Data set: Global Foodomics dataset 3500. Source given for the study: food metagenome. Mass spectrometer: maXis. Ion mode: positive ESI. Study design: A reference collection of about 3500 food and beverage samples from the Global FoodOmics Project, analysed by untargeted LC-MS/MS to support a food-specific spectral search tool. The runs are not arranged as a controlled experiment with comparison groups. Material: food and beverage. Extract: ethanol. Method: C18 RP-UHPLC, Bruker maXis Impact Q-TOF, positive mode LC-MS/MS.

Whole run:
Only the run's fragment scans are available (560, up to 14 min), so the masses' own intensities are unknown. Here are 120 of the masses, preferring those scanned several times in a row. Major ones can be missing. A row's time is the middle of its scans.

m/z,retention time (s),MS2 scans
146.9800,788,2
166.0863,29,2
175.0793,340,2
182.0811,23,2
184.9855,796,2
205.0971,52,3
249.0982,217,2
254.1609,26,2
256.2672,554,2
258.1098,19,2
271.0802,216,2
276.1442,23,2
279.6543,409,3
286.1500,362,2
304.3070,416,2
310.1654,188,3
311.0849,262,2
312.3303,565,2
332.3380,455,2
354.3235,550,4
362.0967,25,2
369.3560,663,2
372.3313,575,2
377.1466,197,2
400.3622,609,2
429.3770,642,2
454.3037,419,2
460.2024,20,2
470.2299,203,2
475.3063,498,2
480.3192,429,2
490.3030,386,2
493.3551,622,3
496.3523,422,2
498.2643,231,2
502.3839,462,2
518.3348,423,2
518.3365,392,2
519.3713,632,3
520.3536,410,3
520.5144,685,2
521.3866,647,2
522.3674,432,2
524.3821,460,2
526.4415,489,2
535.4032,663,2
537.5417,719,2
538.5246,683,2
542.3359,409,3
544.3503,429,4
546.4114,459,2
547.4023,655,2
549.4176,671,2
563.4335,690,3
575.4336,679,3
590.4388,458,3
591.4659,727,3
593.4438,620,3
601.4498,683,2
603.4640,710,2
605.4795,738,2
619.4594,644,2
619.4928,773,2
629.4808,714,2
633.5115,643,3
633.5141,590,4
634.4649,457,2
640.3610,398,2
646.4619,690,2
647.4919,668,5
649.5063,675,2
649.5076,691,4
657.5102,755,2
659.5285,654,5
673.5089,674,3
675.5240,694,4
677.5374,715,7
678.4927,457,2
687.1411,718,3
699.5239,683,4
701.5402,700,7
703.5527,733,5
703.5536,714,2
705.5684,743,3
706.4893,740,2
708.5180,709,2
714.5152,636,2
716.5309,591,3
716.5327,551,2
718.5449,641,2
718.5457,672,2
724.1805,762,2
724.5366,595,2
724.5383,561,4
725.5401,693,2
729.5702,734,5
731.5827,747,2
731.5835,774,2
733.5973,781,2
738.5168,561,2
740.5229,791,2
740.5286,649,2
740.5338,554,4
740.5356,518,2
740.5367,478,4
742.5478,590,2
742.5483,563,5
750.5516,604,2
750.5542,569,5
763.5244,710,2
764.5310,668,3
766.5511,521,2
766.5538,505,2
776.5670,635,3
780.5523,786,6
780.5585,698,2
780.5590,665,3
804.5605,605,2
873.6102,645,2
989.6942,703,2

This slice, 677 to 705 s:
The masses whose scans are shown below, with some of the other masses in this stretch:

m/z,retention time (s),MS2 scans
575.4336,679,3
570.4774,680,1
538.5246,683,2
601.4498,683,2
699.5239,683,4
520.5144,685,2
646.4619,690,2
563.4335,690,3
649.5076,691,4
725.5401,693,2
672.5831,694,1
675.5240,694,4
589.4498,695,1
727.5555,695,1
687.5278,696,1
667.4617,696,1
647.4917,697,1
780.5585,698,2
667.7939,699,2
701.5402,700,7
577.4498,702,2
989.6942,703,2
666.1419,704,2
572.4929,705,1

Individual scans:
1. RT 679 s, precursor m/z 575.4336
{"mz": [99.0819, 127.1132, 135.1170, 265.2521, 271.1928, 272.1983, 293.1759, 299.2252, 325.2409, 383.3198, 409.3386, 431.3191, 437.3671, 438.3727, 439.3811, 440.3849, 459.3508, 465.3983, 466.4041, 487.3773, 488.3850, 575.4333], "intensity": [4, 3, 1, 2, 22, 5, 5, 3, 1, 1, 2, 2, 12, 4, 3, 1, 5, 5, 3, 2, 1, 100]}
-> Ion formula probably C33H60NaO6+. A better scan would help confirm this. (p = 0.51).
Peaks: 127.1132 = C8H15O+ | 135.1170 = C10H15+ | 271.1928 = C15H27O4+ | 293.1759 = C17H25O4+ | 439.3811 = C27H51O4+ | 465.3983 = C29H53O4+ | 575.4333 = precursor

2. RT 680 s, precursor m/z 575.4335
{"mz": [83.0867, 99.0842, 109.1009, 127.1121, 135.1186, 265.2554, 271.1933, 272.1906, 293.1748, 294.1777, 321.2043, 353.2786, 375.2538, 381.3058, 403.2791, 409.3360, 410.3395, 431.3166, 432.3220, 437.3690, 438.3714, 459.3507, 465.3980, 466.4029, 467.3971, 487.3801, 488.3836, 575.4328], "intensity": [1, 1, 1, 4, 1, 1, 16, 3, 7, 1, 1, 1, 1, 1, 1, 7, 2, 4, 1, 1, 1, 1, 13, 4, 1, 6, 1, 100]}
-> The ion is C33H60NaO6+. (p = 0.99). Likely class: Glycerolipids.
Peaks: 83.0867 = C6H11+ | 109.1009 = C8H13+ | 127.1121 = C8H15O+ | 431.3166 = C25H44NaO4+ | 465.3980 = C29H53O4+ | 575.4328 = precursor

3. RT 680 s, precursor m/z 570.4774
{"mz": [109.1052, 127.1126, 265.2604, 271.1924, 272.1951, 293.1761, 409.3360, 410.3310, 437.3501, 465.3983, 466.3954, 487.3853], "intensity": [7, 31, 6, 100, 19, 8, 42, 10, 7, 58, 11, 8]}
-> Ion formula probably C33H64NO6+. A better scan would help confirm this. (p = 0.77).
Peaks: 127.1126 = C8H15O+ | 271.1924 = C15H27O4+ | 293.1761 = C17H25O4+

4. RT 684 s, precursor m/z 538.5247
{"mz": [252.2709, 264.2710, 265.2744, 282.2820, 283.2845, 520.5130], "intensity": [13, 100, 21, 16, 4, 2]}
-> Probably Cer 34:1;O2, C34H67NO3, as [M+H]+. (p = 0.79).
Peaks: 252.2709 = C17H34N+ | 264.2710 = C18H34N+

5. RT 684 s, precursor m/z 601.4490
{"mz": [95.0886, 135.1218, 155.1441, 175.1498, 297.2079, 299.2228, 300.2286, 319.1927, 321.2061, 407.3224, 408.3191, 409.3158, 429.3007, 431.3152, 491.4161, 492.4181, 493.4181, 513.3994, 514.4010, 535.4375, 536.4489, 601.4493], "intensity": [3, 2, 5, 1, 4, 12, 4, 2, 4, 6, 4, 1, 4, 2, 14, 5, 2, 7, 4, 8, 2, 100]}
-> The ion is C35H62NaO6+. (p = 0.90). Likely class: Glycerolipids.
Peaks: 155.1441 = C10H19O+ | 175.1498 = C13H19+ | 297.2079 = C17H29O4+ | 299.2228 = C17H31O4+ | 319.1927 = C19H27O4+ | 429.3007 = C25H42NaO4+ | 601.4493 = precursor

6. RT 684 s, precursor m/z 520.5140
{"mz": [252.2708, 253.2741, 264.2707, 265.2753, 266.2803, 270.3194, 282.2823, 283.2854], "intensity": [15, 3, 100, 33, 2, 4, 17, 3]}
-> Elutes with scan 4, and together they fit one molecule, C34H67NO3, as [M+H]+ there and [M+H-H2O]+ here. Probably Cer 34:1;O2, C34H67NO3, as [M+H-H2O]+. (p = 0.72).
Peaks: 252.2708 = C17H34N+ | 264.2707 = C18H34N+

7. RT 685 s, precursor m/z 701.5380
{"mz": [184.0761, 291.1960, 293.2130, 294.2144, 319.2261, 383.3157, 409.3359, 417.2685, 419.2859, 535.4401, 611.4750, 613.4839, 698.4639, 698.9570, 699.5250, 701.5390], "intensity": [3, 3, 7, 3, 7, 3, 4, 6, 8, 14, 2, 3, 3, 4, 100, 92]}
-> Ion formula probably C41H74NaO7+. A better scan would help confirm this.

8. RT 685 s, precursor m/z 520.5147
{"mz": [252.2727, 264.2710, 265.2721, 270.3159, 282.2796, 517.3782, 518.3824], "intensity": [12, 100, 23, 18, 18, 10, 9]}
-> Elutes with scan 4, and together they fit one molecule, C34H67NO3, as [M+H]+ there and [M+H-H2O]+ here. A weak lead: Cer 34:1;O2, C34H67NO3, [M+H-H2O]+. (p = 0.70).
Peaks: 264.2710 = C18H34N+ | 270.3159 = C18H40N+ | 282.2796 = C18H36NO+

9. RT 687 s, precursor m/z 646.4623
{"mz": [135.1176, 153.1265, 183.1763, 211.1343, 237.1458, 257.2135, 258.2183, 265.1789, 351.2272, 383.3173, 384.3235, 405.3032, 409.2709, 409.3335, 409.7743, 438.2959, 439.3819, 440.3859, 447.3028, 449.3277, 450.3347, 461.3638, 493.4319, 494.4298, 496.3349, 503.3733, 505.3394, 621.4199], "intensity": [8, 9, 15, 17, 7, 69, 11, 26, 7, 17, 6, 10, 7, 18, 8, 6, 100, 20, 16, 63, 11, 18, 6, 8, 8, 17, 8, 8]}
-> Fragments with one fitting formula: 135.1176 C10H15+. No formula scored well. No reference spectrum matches.

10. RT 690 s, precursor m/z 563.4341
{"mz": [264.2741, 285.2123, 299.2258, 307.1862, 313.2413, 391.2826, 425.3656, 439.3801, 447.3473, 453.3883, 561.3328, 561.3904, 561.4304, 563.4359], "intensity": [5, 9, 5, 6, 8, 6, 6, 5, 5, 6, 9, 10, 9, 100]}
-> Ion formula probably C35H60KN2O+. This ion alone may not settle the call.

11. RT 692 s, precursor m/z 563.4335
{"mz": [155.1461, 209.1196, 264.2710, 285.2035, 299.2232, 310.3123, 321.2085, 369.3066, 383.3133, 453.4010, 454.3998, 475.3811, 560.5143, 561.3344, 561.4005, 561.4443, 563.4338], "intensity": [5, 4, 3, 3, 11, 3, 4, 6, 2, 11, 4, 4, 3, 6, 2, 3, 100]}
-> The ion is C32H60NaO6+. A better scan would help confirm this.

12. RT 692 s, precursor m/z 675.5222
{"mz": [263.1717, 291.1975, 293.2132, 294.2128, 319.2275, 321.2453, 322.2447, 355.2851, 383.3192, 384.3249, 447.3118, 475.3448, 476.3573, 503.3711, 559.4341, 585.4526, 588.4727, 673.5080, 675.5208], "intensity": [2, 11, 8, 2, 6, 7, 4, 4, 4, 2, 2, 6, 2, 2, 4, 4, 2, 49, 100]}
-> Ion formula probably C39H72NaO7+. A better scan would help confirm this.

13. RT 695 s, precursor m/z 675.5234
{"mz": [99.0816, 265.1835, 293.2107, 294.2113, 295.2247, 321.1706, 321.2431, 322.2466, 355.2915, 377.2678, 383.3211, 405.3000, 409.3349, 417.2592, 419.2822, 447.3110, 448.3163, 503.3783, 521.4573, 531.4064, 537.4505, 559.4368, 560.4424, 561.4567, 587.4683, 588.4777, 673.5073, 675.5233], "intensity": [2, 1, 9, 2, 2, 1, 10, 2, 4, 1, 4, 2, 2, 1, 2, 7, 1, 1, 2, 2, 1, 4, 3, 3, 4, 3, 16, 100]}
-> The ion is C39H72NaO7+. (p = 0.91).
Peaks: 99.0816 = C6H11O+ | 321.1706 = C18H25O5+ | 409.3349 = C25H45O4+ | 417.2592 = C23H38NaO5+ | 447.3110 = C25H44NaO5+ | 531.4064 = C31H56NaO5+ | 559.4368 = C33H60NaO5+ | 561.4567 = C35H61O5+ | 675.5233 = precursor

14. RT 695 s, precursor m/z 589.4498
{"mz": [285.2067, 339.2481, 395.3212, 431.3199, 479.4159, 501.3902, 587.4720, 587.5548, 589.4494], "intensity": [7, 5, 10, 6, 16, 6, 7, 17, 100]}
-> Ion formula probably C34H62NaO6+.

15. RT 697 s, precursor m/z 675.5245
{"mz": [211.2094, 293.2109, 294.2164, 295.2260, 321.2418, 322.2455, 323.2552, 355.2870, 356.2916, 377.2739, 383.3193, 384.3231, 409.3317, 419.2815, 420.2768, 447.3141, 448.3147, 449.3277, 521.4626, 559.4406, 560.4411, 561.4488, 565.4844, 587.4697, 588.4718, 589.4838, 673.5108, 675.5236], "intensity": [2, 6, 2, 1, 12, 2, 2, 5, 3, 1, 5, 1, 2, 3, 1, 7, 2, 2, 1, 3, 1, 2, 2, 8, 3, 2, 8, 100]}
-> No formula scored well. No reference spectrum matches.

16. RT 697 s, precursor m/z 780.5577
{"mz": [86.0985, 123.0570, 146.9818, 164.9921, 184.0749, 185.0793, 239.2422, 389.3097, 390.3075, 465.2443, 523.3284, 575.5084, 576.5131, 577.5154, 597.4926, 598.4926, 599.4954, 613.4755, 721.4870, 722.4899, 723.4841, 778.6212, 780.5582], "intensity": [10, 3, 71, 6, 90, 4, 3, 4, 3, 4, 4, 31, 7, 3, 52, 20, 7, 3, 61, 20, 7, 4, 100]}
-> A weak lead: PC 36:5, C44H78NO8P, [M+H]+. (p = 0.58).
Peaks: 465.2443 = C25H38O6P+ | 598.4926 = C35H69NO4P+ | 721.4870 = C41H70O8P+ | 780.5582 = precursor

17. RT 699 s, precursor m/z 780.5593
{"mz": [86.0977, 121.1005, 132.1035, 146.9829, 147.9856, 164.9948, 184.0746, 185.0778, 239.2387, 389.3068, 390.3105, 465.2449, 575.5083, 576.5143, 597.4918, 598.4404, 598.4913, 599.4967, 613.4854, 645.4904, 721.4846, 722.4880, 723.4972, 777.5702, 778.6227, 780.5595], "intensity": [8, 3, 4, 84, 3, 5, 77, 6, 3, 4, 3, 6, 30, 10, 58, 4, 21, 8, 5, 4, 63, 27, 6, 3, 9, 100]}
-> Ion formula probably C44H79NO8P+. (p = 0.58).
Peaks: 86.0977 = C5H12N+ | 164.9948 = C4H6O5P+ | 389.3068 = C25H41O3+ | 721.4846 = C41H70O8P+ | 723.4972 = C41H72O8P+ | 780.5595 = precursor

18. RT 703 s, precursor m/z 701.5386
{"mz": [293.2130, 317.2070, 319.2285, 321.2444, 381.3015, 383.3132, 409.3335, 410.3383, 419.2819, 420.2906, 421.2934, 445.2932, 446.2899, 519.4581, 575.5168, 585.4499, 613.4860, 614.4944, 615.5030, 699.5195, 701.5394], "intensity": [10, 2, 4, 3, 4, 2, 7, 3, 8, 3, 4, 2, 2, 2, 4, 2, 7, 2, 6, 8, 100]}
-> Ion formula probably C41H74NaO7+.
Peaks: 293.2130 = C18H29O3+ | 317.2070 = C18H30NaO3+ | 319.2285 = C20H31O3+ | 321.2444 = C20H33O3+ | 381.3015 = C23H41O4+ | 409.3335 = C25H45O4+ | 419.2819 = C25H39O5+ | 445.2932 = C25H42NaO5+ | 575.5168 = C39H68NaO+ | 585.4499 = C35H62NaO5+ | 615.5030 = C39H67O5+ | 701.5394 = precursor

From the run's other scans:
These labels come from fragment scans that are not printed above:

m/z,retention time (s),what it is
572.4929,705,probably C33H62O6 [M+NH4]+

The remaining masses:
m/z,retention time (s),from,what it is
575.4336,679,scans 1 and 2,tentatively C33H60NaO6+
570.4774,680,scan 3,tentatively C33H64NO6+
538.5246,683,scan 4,"likely Cer 34:1;O2, C34H67NO3 [M+H]+"
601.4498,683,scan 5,C35H62NaO6+
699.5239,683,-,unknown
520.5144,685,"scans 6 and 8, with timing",probably [M+H-H2O]+ of the molecule that gives 538.5246 (likely Cer 34:1;O2)
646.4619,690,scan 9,unknown
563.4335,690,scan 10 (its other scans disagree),tentatively C35H60KN2O+
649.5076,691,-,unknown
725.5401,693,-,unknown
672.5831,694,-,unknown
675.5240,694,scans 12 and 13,tentatively C39H72NaO7+
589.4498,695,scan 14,tentatively C34H62NaO6+
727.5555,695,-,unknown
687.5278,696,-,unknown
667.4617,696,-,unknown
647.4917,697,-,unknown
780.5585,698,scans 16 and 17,"tentatively PC 36:5, C44H78NO8P [M+H]+"
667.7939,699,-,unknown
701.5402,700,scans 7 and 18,tentatively C41H74NaO7+
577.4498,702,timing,probably [M+Na]+ of the molecule that gives 572.4929 (C33H62O6)
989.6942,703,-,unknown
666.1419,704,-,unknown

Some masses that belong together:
- At 683 s, 2 masses probably come from one molecule, likely Cer 34:1;O2 (C34H67NO3): 538.5246 [M+H]+ and 520.5144 [M+H-H2O]+.
- At 705 s, 2 masses probably come from one molecule, C33H62O6: 572.4929 [M+NH4]+ and 577.4498 [M+Na]+.